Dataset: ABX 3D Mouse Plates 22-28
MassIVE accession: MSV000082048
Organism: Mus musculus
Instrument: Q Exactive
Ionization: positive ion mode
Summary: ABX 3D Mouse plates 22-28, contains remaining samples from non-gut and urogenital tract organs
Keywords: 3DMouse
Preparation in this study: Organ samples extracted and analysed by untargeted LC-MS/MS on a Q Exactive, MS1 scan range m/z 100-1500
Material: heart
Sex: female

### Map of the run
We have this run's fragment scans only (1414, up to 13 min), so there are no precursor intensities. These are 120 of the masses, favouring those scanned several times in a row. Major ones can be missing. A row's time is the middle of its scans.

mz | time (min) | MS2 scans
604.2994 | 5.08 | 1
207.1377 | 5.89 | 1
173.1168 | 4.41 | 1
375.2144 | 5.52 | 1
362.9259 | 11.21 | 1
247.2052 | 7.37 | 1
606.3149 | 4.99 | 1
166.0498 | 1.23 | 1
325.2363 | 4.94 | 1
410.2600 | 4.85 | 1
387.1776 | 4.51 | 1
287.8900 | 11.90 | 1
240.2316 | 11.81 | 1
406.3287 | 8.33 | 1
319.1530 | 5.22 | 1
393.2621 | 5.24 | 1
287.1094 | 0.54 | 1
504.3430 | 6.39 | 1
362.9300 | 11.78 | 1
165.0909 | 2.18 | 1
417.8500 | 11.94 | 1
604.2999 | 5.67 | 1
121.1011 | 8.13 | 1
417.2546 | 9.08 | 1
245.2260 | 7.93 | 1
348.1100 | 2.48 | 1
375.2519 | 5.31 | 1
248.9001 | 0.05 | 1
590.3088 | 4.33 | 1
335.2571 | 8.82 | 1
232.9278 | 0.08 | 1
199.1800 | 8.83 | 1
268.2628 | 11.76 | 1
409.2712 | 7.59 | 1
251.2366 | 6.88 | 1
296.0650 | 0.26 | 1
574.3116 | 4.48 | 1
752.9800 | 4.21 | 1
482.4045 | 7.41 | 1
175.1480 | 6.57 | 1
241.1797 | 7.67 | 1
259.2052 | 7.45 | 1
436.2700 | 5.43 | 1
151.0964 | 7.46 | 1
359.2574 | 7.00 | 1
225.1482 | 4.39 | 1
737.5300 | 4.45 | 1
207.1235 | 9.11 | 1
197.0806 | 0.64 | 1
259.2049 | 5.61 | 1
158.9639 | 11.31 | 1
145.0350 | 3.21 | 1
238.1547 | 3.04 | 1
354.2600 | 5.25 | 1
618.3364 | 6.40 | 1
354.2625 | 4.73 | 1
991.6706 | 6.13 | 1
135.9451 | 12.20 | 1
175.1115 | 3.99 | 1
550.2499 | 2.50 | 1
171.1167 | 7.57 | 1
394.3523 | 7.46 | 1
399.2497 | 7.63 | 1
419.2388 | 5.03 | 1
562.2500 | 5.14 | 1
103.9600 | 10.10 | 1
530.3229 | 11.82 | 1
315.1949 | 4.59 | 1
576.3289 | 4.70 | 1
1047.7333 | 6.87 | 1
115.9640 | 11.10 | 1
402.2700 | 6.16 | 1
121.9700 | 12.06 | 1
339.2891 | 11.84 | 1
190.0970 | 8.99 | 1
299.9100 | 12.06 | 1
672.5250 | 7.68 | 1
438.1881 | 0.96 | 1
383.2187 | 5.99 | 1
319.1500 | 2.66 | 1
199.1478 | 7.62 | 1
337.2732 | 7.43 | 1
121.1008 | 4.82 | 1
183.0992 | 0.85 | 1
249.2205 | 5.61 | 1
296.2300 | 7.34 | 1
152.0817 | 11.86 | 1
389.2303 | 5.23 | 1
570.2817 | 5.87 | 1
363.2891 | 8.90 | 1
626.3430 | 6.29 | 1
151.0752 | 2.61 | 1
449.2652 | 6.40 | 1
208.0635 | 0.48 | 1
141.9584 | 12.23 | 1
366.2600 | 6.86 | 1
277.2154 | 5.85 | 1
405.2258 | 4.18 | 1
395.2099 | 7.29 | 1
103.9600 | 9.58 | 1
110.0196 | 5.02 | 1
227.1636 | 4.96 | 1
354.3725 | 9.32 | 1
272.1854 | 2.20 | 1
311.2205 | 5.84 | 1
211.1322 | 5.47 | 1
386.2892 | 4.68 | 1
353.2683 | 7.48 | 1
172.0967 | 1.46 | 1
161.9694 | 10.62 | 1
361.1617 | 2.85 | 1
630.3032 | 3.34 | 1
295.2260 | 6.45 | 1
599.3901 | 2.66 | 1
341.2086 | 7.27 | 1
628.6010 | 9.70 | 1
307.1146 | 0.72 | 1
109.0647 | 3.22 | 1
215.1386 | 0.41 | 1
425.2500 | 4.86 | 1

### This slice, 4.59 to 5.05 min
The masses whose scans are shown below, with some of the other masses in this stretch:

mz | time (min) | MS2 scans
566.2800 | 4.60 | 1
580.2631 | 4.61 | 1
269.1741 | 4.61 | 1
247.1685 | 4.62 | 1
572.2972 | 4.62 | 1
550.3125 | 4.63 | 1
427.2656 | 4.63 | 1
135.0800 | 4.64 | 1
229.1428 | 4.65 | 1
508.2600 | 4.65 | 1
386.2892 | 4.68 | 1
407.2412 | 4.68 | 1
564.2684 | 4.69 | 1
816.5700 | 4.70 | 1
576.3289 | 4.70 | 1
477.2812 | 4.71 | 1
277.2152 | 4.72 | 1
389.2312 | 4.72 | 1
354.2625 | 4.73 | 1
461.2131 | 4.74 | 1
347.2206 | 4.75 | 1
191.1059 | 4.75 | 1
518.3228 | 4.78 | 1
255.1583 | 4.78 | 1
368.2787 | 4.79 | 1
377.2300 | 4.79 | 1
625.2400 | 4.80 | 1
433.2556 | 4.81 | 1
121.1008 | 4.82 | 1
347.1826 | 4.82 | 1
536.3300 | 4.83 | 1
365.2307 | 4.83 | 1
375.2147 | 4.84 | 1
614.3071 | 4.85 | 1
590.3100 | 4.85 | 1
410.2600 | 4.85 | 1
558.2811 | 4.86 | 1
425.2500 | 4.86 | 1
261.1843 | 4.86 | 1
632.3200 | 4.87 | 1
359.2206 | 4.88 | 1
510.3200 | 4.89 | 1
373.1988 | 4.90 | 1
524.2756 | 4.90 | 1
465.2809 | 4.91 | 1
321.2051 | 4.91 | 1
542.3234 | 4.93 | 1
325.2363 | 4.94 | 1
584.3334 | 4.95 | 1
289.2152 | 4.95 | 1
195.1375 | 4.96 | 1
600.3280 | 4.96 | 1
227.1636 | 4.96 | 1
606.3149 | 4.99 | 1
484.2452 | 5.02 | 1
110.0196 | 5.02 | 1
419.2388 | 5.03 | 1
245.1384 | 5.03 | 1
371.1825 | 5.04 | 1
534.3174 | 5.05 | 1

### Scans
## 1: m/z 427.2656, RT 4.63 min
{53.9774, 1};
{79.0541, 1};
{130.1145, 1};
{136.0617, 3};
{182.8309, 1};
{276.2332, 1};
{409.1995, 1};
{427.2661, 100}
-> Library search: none. No formula scored well. Small ions: 136.0617 C5H6N5+, 79.0541 C6H7+.

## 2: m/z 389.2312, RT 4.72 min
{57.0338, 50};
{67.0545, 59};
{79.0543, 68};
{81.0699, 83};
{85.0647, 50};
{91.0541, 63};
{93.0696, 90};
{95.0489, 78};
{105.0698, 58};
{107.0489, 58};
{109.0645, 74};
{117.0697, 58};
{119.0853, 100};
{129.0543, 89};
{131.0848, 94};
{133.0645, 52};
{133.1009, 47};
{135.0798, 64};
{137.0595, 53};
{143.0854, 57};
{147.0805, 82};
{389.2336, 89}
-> Ion formula C23H33O5+; adduct and structure open. Estimated probability 0.99.
Assigned peaks:
  57.0338 = C3H5O+
  67.0545 = C5H7+
  79.0543 = C6H7+
  81.0699 = C6H9+
  85.0647 = C5H9O+
  91.0541 = C7H7+
  93.0696 = C7H9+
  95.0489 = C6H7O+
  105.0698 = C8H9+
  107.0489 = C7H7O+
  109.0645 = C7H9O+
  117.0697 = C9H9+
  119.0853 = C9H11+
  129.0543 = C6H9O3+
  131.0848 = C10H11+
  133.0645 = C9H9O+
  133.1009 = C10H13+
  135.0798 = C9H11O+
  137.0595 = C8H9O2+
  143.0854 = C11H11+
  147.0805 = C10H11O+
  389.2336 = C23H33O5+ precursor

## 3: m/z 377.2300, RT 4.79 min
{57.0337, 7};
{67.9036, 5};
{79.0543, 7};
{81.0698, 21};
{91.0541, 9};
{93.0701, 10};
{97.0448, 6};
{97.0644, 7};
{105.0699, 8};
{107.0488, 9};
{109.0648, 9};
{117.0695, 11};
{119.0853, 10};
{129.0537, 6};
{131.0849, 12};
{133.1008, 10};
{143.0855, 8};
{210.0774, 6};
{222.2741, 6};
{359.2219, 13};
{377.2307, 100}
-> Ion formula C20H34NaO5+; adduct and structure open. A better scan would help confirm this. Estimated probability 0.92.
Assigned peaks:
  57.0337 = C3H5O+
  79.0543 = C6H7+
  81.0698 = C6H9+
  91.0541 = C7H7+
  93.0701 = C7H9+
  97.0644 = C6H9O+
  105.0699 = C8H9+
  107.0488 = C7H7O+
  109.0648 = C7H9O+
  117.0695 = C9H9+
  119.0853 = C9H11+
  129.0537 = C6H9O3+
  131.0849 = C10H11+
  133.1008 = C10H13+
  143.0855 = C11H11+
  377.2307 = C20H34NaO5+ precursor
Possible structures for C20H34O5 [M+Na]+ (probability):
  dinoprost, CCCCCC(O)C=CC1C(O)CC(O)C1CC=CCCCC(=O)O, p=38%
  alprostadil, CCCCCC(O)C=CC1C(O)CC(=O)C1CCCCCCC(=O)O, p=8%
  13,14-dihydro-15-keto Prostaglandin E1, CCCCCC(=O)CCC1C(O)CC(=O)C1CCCCCCC(=O)O, p=3%
  none of these, p=51%

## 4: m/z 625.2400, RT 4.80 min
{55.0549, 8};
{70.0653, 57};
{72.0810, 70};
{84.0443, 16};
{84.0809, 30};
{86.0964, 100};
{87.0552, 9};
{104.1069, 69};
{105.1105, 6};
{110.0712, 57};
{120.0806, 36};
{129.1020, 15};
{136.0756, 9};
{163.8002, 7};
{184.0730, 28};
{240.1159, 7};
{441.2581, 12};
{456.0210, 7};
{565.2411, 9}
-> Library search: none. No formula scored well. Small ions: 136.0756 C8H10NO+, 129.1020 C6H13N2O+, 120.0806 C8H10N+, 110.0712 C5H8N3+, 104.1069 C5H14NO+, 87.0552 C3H7N2O+, 86.0964 C5H12N+, 84.0809 C5H10N+, 84.0443 C4H6NO+, 72.0810 C4H10N+, 70.0653 C4H8N+.

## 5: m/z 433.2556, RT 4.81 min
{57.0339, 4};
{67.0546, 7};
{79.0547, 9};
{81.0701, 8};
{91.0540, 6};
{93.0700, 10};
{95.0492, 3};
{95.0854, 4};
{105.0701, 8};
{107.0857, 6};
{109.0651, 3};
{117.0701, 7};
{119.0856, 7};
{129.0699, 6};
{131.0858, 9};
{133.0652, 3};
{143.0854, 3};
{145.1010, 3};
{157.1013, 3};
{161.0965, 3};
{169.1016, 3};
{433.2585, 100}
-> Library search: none. Formula candidates: C23H38NaO6+ 0.20. Small ions: 169.1016 C13H13+, 157.1013 C12H13+, 145.1010 C11H13+, 143.0854 C11H11+, 131.0858 C10H11+, 129.0699 C10H9+, 119.0856 C9H11+, 117.0701 C9H9+, 109.0651 C7H9O+, 107.0857 C8H11+, 105.0701 C8H9+, 95.0854 C7H11+, 95.0492 C6H7O+, 93.0700 C7H9+, 91.0540 C7H7+, 81.0701 C6H9+, 79.0547 C6H7+, 67.0546 C5H7+, 57.0339 C3H5O+.

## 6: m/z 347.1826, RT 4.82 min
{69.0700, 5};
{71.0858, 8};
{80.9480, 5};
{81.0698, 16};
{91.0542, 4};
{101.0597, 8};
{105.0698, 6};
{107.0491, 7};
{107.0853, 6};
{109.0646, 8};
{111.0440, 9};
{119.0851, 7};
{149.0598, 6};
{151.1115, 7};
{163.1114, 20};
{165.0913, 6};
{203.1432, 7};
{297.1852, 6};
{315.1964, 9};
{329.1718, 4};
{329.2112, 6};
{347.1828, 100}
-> Best ion formula, uncertain: C18H28NaO5+. A better scan would help confirm this. Estimated probability 0.81.
Assigned peaks:
  69.0700 = C5H9+
  71.0858 = C5H11+
  81.0698 = C6H9+
  91.0542 = C7H7+
  101.0597 = C5H9O2+
  105.0698 = C8H9+
  107.0491 = C7H7O+
  107.0853 = C8H11+
  109.0646 = C7H9O+
  111.0440 = C6H7O2+
  119.0851 = C9H11+
  149.0598 = C9H9O2+
  151.1115 = C10H15O+
  163.1114 = C11H15O+
  165.0913 = C10H13O2+
  203.1432 = C14H19O+
  329.1718 = C18H26NaO4+ (H2O lost)
  347.1828 = C18H28NaO5+ precursor

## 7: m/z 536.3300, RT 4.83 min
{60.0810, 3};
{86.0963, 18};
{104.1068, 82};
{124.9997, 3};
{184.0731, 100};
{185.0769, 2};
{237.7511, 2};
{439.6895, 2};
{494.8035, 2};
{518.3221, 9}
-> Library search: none. Formula candidates: C28H46N3O7+ 0.10. Small ions: 104.1068 C5H14NO+, 86.0963 C5H12N+.

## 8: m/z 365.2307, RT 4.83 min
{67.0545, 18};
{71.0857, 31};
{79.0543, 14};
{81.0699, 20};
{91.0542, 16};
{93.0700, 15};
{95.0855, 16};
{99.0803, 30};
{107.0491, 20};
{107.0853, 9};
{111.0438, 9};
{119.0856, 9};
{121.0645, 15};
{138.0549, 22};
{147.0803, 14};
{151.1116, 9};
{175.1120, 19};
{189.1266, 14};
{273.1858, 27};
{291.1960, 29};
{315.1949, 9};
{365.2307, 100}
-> Best ion formula, uncertain: C21H33O5+. A better scan would help confirm this. Estimated probability 0.80.
Assigned peaks:
  67.0545 = C5H7+
  71.0857 = C5H11+
  79.0543 = C6H7+
  81.0699 = C6H9+
  91.0542 = C7H7+
  93.0700 = C7H9+
  95.0855 = C7H11+
  99.0803 = C6H11O+
  107.0491 = C7H7O+
  107.0853 = C8H11+
  111.0438 = C6H7O2+
  119.0856 = C9H11+
  121.0645 = C8H9O+
  147.0803 = C10H11O+
  151.1116 = C10H15O+
  175.1120 = C12H15O+
  189.1266 = C13H17O+
  273.1858 = C18H25O2+ (C3H8O3 lost)
  291.1960 = C18H27O3+ (C3H6O2 lost)
  315.1949 = C20H27O3+
  365.2307 = C21H33O5+ precursor

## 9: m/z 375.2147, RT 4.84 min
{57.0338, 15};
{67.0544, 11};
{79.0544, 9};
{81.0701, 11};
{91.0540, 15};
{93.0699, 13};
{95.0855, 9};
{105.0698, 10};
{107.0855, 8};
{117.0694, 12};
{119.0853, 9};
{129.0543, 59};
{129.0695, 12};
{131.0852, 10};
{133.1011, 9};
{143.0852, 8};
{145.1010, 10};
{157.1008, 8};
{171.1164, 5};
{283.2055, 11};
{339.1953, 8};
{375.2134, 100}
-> Best ion formula, uncertain: C20H32NaO5+. Estimated probability 0.72.
Assigned peaks:
  57.0338 = C3H5O+
  67.0544 = C5H7+
  79.0544 = C6H7+
  81.0701 = C6H9+
  91.0540 = C7H7+
  93.0699 = C7H9+
  95.0855 = C7H11+
  105.0698 = C8H9+
  107.0855 = C8H11+
  117.0694 = C9H9+
  119.0853 = C9H11+
  129.0543 = C6H9O3+
  129.0695 = C10H9+
  131.0852 = C10H11+
  133.1011 = C10H13+
  143.0852 = C11H11+
  145.1010 = C11H13+
  157.1008 = C12H13+
  171.1164 = C13H15+
  283.2055 = C20H27O+
  375.2134 = C20H32NaO5+ precursor

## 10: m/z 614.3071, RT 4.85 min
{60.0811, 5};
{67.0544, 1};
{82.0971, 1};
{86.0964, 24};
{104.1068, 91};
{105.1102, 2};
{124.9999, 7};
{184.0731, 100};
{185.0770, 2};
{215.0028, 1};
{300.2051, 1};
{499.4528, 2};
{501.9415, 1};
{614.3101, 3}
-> Best ion formula, uncertain: C30H49NO10P+. Estimated probability 0.90. Class: Glycerophospholipids.
Assigned peaks:
  60.0811 = C3H10N+
  86.0964 = C5H12N+
  104.1068 = C5H14NO+
  124.9999 = C2H6O4P+
  184.0731 = C5H15NO4P+
  614.3101 = C30H49NO10P+ precursor

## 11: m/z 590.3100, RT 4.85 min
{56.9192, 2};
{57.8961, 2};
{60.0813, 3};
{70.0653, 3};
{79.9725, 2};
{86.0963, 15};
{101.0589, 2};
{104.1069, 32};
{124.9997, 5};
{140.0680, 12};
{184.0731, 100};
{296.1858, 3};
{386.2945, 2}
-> Best ion formula, uncertain: C28H49NO10P+. Estimated probability 0.75.
Assigned peaks:
  86.0963 = C5H12N+
  104.1069 = C5H14NO+
  124.9997 = C2H6O4P+
  184.0731 = C5H15NO4P+

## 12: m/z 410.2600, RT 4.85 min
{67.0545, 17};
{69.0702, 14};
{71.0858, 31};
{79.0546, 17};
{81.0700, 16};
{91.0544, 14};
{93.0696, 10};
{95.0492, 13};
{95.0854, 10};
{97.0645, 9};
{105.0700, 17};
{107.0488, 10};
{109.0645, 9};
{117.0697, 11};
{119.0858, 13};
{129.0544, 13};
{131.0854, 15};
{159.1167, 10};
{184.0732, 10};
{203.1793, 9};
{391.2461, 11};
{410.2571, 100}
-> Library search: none. No formula scored well. Small ions: 159.1167 C12H15+, 131.0854 C10H11+, 129.0544 C6H9O3+, 119.0858 C9H11+, 117.0697 C9H9+, 109.0645 C7H9O+, 107.0488 C7H7O+, 105.0700 C8H9+, 97.0645 C6H9O+, 95.0854 C7H11+, 95.0492 C6H7O+, 93.0696 C7H9+, 91.0544 C7H7+, 81.0700 C6H9+, 79.0546 C6H7+, 71.0858 C5H11+, 69.0702 C5H9+, 67.0545 C5H7+.

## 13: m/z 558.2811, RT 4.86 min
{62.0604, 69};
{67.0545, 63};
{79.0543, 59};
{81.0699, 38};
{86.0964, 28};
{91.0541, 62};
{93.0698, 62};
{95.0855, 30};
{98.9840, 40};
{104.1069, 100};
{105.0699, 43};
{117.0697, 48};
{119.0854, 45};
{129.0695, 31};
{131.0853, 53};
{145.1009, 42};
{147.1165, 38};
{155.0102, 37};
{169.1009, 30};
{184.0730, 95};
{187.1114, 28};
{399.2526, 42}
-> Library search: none. Formula candidates: C27H45NO9P+ 0.75. If right, neutral C27H44NO9P, [M+H]+. Assuming C27H45NO9P+: assigned ions: 399.2526 C25H35O4+, 187.1114 C13H15O+, 184.0730 C5H15NO4P+, 169.1009 C13H13+, 155.0102 C3H8O5P+, 147.1165 C11H15+, 145.1009 C11H13+, 131.0853 C10H11+, 129.0695 C10H9+, 119.0854 C9H11+, 117.0697 C9H9+, 105.0699 C8H9+, 104.1069 C5H14NO+, 98.9840 H4O4P+, 95.0855 C7H11+, 93.0698 C7H9+, 91.0541 C7H7+, 86.0964 C5H12N+, 81.0699 C6H9+, 79.0543 C6H7+, 67.0545 C5H7+, 62.0604 C2H8NO+.

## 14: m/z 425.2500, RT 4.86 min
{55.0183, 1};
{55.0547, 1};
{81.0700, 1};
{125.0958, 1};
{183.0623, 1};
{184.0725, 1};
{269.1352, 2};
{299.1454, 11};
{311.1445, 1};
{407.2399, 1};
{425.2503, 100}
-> Ion C21H38NaO7+, likely [M+Na]+ of C21H38O7; structure open. Estimated probability 0.85.
Assigned peaks:
  55.0183 = C3H3O+
  55.0547 = C4H7+
  81.0700 = C6H9+
  125.0958 = C8H13O+
  183.0623 = C7H12NaO4+
  269.1352 = C12H22NaO5+
  299.1454 = C13H24NaO6+
  407.2399 = C21H36NaO6+ (H2O lost)
  425.2503 = C21H38NaO7+ precursor

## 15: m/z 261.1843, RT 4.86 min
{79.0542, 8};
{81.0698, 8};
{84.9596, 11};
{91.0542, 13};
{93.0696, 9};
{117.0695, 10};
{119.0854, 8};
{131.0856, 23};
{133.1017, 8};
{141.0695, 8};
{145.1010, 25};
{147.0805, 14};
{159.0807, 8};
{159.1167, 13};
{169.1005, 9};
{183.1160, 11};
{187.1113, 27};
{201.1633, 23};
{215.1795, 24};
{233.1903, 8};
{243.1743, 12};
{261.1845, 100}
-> Ion formula C17H25O2+; adduct and structure open. Estimated probability 0.99.
Assigned peaks:
  79.0542 = C6H7+
  81.0698 = C6H9+
  91.0542 = C7H7+
  93.0696 = C7H9+
  117.0695 = C9H9+
  119.0854 = C9H11+
  131.0856 = C10H11+
  133.1017 = C10H13+
  141.0695 = C11H9+
  145.1010 = C11H13+
  147.0805 = C10H11O+
  159.0807 = C11H11O+
  159.1167 = C12H15+
  183.1160 = C14H15+
  187.1113 = C13H15O+ (C4H10O lost)
  201.1633 = C15H21+ (C2H4O2 lost)
  215.1795 = C16H23+ (CH2O2 lost)
  233.1903 = C16H25O+ (CO lost)
  243.1743 = C17H23O+ (H2O lost)
  261.1845 = C17H25O2+ precursor

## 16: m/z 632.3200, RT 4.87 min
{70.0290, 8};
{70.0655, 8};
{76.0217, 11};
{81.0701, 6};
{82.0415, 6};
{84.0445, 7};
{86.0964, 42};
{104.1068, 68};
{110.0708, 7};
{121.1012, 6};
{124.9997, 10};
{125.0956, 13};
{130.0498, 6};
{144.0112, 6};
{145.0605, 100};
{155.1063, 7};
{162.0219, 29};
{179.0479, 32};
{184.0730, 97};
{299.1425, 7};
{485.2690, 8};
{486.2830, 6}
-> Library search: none. No formula scored well. Small ions: 155.1063 C9H15O2+, 145.0605 C5H9N2O3+, 130.0498 C5H8NO3+, 121.1012 C9H13+, 110.0708 C5H8N3+, 104.1068 C5H14NO+, 86.0964 C5H12N+, 84.0445 C4H6NO+, 81.0701 C6H9+, 70.0655 C4H8N+, 70.0290 C3H4NO+.

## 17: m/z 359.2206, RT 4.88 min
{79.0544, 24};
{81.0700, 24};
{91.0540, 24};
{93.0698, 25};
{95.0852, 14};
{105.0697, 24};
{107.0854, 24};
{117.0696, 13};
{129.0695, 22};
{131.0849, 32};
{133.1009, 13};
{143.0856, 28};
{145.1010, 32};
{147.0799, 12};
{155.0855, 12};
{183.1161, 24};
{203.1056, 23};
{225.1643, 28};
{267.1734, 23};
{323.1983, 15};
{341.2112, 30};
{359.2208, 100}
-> Level 3: C22H30O4 | [M+H]+ | Canrenoic acid or isomer | CC12CCC(=O)C=C1C=CC1C2CCC2(C)C1CCC2(O)CCC(=O)O. (Lipids and lipid-like molecules / Steroids and steroid derivatives).
Assigned peaks:
  79.0544 = C6H7+
  81.0700 = C6H9+
  91.0540 = C7H7+
  93.0698 = C7H9+
  95.0852 = C7H11+
  105.0697 = C8H9+
  107.0854 = C8H11+
  117.0696 = C9H9+
  129.0695 = C10H9+
  131.0849 = C10H11+
  133.1009 = C10H13+
  143.0856 = C11H11+
  145.1010 = C11H13+
  147.0799 = C10H11O+
  155.0855 = C12H11+
  183.1161 = C14H15+
  341.2112 = C22H29O3+ (H2O lost)
  359.2208 = C22H31O4+ precursor

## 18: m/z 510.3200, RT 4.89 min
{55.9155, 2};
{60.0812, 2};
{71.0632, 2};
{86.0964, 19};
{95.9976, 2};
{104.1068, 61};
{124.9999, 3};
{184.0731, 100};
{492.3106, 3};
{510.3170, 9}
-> A weak lead: LPC 16:1;O, C24H48NO8P, [M+H]+. Estimated probability 0.95.
Assigned peaks:
  86.0964 = C5H12N+
  104.1068 = C5H14NO+
  184.0731 = C5H15NO4P+
  510.3170 = C24H49NO8P+ precursor

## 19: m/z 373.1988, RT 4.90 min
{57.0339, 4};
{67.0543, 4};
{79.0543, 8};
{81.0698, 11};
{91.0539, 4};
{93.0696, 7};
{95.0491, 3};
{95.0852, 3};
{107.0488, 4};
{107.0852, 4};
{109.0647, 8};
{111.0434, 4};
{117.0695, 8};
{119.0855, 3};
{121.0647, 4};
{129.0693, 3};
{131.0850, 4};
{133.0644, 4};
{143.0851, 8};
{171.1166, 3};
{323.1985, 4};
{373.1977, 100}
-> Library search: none. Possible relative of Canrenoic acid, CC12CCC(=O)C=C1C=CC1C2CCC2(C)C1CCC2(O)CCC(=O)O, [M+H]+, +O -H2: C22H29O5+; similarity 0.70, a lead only. Formula candidates: C15H34O8P+ 0.18. Small ions: 171.1166 C13H15+, 143.0851 C11H11+, 131.0850 C10H11+, 129.0693 C10H9+, 121.0647 C8H9O+, 119.0855 C9H11+, 117.0695 C9H9+, 109.0647 C7H9O+, 107.0852 C8H11+, 107.0488 C7H7O+, 95.0852 C7H11+, 95.0491 C6H7O+, 93.0696 C7H9+, 91.0539 C7H7+, 81.0698 C6H9+, 79.0543 C6H7+, 67.0543 C5H7+, 57.0339 C3H5O+.

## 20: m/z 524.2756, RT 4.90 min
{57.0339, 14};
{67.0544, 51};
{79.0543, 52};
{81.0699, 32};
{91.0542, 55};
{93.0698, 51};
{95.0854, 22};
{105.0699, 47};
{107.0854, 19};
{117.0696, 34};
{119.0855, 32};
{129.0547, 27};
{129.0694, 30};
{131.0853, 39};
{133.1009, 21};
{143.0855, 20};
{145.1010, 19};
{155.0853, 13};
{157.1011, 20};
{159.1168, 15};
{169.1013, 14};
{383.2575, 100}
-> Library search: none. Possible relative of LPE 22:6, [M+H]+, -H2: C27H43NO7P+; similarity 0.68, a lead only. Formula candidates: C27H43NO7P+ 0.50. Precursor loses C2H8NO4P to 383.2575. Small ions: 169.1013 C13H13+, 159.1168 C12H15+, 157.1011 C12H13+, 155.0853 C12H11+, 145.1010 C11H13+, 143.0855 C11H11+, 133.1009 C10H13+, 131.0853 C10H11+, 129.0694 C10H9+, 129.0547 C6H9O3+, 119.0855 C9H11+, 117.0696 C9H9+, 107.0854 C8H11+, 105.0699 C8H9+, 95.0854 C7H11+, 93.0698 C7H9+, 91.0542 C7H7+, 81.0699 C6H9+, 79.0543 C6H7+, 67.0544 C5H7+, 57.0339 C3H5O+.

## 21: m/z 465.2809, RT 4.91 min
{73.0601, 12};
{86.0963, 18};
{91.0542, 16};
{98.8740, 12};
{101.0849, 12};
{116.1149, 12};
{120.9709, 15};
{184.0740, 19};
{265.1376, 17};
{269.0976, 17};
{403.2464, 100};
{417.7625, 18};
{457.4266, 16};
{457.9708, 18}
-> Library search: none. No formula scored well. Small ions: 91.0542 C7H7+, 86.0963 C5H12N+.

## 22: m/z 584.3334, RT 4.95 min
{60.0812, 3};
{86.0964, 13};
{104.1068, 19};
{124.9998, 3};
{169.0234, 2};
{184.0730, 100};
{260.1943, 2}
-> A weak lead: LPC 22:6;O, C30H50NO8P, [M+H]+. Estimated probability 0.57.
Assigned peaks:
  86.0964 = C5H12N+
  104.1068 = C5H14NO+
  184.0730 = C5H15NO4P+

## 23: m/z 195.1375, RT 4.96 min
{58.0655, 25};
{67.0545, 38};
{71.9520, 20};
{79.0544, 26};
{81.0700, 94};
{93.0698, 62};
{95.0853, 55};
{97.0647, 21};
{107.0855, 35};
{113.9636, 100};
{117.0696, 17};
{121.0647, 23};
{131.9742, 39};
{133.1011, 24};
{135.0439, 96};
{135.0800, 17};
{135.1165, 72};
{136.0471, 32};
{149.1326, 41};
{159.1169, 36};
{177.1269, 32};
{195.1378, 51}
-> Ion formula C12H19O2+; adduct and structure open. Estimated probability 1.00.
Assigned peaks:
  67.0545 = C5H7+
  79.0544 = C6H7+
  81.0700 = C6H9+
  93.0698 = C7H9+
  95.0853 = C7H11+
  97.0647 = C6H9O+ (C6H10O lost)
  107.0855 = C8H11+ (C4H8O2 lost)
  117.0696 = C9H9+
  121.0647 = C8H9O+ (C4H10O lost)
  133.1011 = C10H13+ (C2H6O2 lost)
  135.0800 = C9H11O+ (C3H8O lost)
  135.1165 = C10H15+ (C2H4O2 lost)
  149.1326 = C11H17+ (CH2O2 lost)
  159.1169 = C12H15+ (2 H2O lost)
  177.1269 = C12H17O+ (H2O lost)
  195.1378 = C12H19O2+ precursor

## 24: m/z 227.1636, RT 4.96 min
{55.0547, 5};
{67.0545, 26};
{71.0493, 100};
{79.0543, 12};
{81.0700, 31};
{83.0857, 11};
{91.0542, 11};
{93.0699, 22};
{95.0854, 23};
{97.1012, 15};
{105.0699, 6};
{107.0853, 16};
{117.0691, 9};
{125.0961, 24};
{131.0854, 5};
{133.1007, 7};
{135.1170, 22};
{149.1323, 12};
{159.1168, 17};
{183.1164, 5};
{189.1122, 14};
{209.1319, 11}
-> Ion C13H23O3+, likely [M+H]+ of C13H22O3; structure open. Estimated probability 0.74.
Assigned peaks:
  55.0547 = C4H7+
  67.0545 = C5H7+
  71.0493 = C4H7O+
  79.0543 = C6H7+
  81.0700 = C6H9+
  83.0857 = C6H11+
  91.0542 = C7H7+
  93.0699 = C7H9+
  95.0854 = C7H11+
  97.1012 = C7H13+
  105.0699 = C8H9+
  107.0853 = C8H11+
  117.0691 = C9H9+
  125.0961 = C8H13O+
  131.0854 = C10H11+
  133.1007 = C10H13+
  135.1170 = C10H15+ (C3H8O3 lost)
  149.1323 = C11H17+ (C2H6O3 lost)
  159.1168 = C12H15+

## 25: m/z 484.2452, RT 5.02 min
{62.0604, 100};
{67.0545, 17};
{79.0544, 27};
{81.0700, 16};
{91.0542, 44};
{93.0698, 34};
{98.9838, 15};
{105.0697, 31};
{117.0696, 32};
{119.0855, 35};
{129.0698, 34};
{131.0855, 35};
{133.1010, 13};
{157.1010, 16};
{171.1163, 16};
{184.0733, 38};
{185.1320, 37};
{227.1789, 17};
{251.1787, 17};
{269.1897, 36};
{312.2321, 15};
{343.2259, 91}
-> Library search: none. Formula candidates: C24H39NO7P+ 0.44. Precursor loses C2H8NO4P to 343.2259. Small ions: 171.1163 C13H15+, 157.1010 C12H13+, 133.1010 C10H13+, 131.0855 C10H11+, 129.0698 C10H9+, 119.0855 C9H11+, 117.0696 C9H9+, 105.0697 C8H9+, 93.0698 C7H9+, 91.0542 C7H7+, 81.0700 C6H9+, 79.0544 C6H7+, 67.0545 C5H7+, 62.0604 C2H8NO+.

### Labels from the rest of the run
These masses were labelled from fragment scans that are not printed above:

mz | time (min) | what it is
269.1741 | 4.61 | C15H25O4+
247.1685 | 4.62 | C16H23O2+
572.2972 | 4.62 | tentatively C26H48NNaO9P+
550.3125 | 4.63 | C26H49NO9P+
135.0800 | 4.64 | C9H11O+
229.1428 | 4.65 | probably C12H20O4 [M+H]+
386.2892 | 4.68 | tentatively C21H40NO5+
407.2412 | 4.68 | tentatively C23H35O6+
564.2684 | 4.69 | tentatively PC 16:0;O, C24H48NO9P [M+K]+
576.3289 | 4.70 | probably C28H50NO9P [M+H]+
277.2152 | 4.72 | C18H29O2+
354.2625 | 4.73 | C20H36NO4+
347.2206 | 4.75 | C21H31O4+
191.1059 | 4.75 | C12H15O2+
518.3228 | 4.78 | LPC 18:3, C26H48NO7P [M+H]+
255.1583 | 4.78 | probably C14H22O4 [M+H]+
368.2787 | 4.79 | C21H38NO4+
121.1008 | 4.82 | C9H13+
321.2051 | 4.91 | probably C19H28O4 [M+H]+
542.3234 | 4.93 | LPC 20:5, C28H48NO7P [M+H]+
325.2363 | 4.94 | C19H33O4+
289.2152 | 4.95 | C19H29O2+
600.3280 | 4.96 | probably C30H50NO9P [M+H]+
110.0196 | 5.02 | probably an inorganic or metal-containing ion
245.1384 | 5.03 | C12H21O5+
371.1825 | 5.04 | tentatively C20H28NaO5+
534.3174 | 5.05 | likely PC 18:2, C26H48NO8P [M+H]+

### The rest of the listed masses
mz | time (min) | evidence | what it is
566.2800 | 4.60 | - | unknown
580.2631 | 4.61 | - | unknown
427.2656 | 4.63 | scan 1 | unknown
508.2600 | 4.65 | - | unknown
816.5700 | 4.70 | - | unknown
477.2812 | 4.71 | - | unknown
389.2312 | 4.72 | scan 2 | C23H33O5+
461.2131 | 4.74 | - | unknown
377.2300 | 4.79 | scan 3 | probably C20H34NaO5+
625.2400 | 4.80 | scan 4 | unknown
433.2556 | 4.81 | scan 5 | unknown
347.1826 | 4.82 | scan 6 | tentatively C18H28NaO5+
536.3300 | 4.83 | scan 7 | unknown
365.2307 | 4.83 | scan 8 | tentatively C21H33O5+
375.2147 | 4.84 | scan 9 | tentatively C20H32NaO5+
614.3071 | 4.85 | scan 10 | tentatively C30H49NO10P+
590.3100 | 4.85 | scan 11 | tentatively C28H49NO10P+
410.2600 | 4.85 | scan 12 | unknown
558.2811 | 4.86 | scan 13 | unknown
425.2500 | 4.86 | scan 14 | probably C21H38O7 [M+Na]+
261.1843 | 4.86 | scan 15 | C17H25O2+
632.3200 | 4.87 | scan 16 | unknown
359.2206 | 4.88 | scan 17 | tentatively Canrenoic acid or an isomer, C22H30O4 [M+H]+
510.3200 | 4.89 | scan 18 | tentatively LPC 16:1;O, C24H48NO8P [M+H]+
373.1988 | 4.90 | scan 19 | unknown
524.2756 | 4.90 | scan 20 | unknown
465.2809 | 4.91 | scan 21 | unknown
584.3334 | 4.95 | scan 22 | tentatively LPC 22:6;O, C30H50NO8P [M+H]+
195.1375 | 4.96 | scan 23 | C12H19O2+
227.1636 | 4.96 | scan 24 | probably C13H22O3 [M+H]+
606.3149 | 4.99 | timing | probably [M+Na]+ of the molecule that gives 584.3334 (tentatively LPC 22:6;O)
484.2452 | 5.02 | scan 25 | unknown
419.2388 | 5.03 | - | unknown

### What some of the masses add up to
- At 4.95 min, 2 masses probably come from one molecule, tentatively LPC 22:6;O (C30H50NO8P): 584.3334 [M+H]+ and 606.3149 [M+Na]+.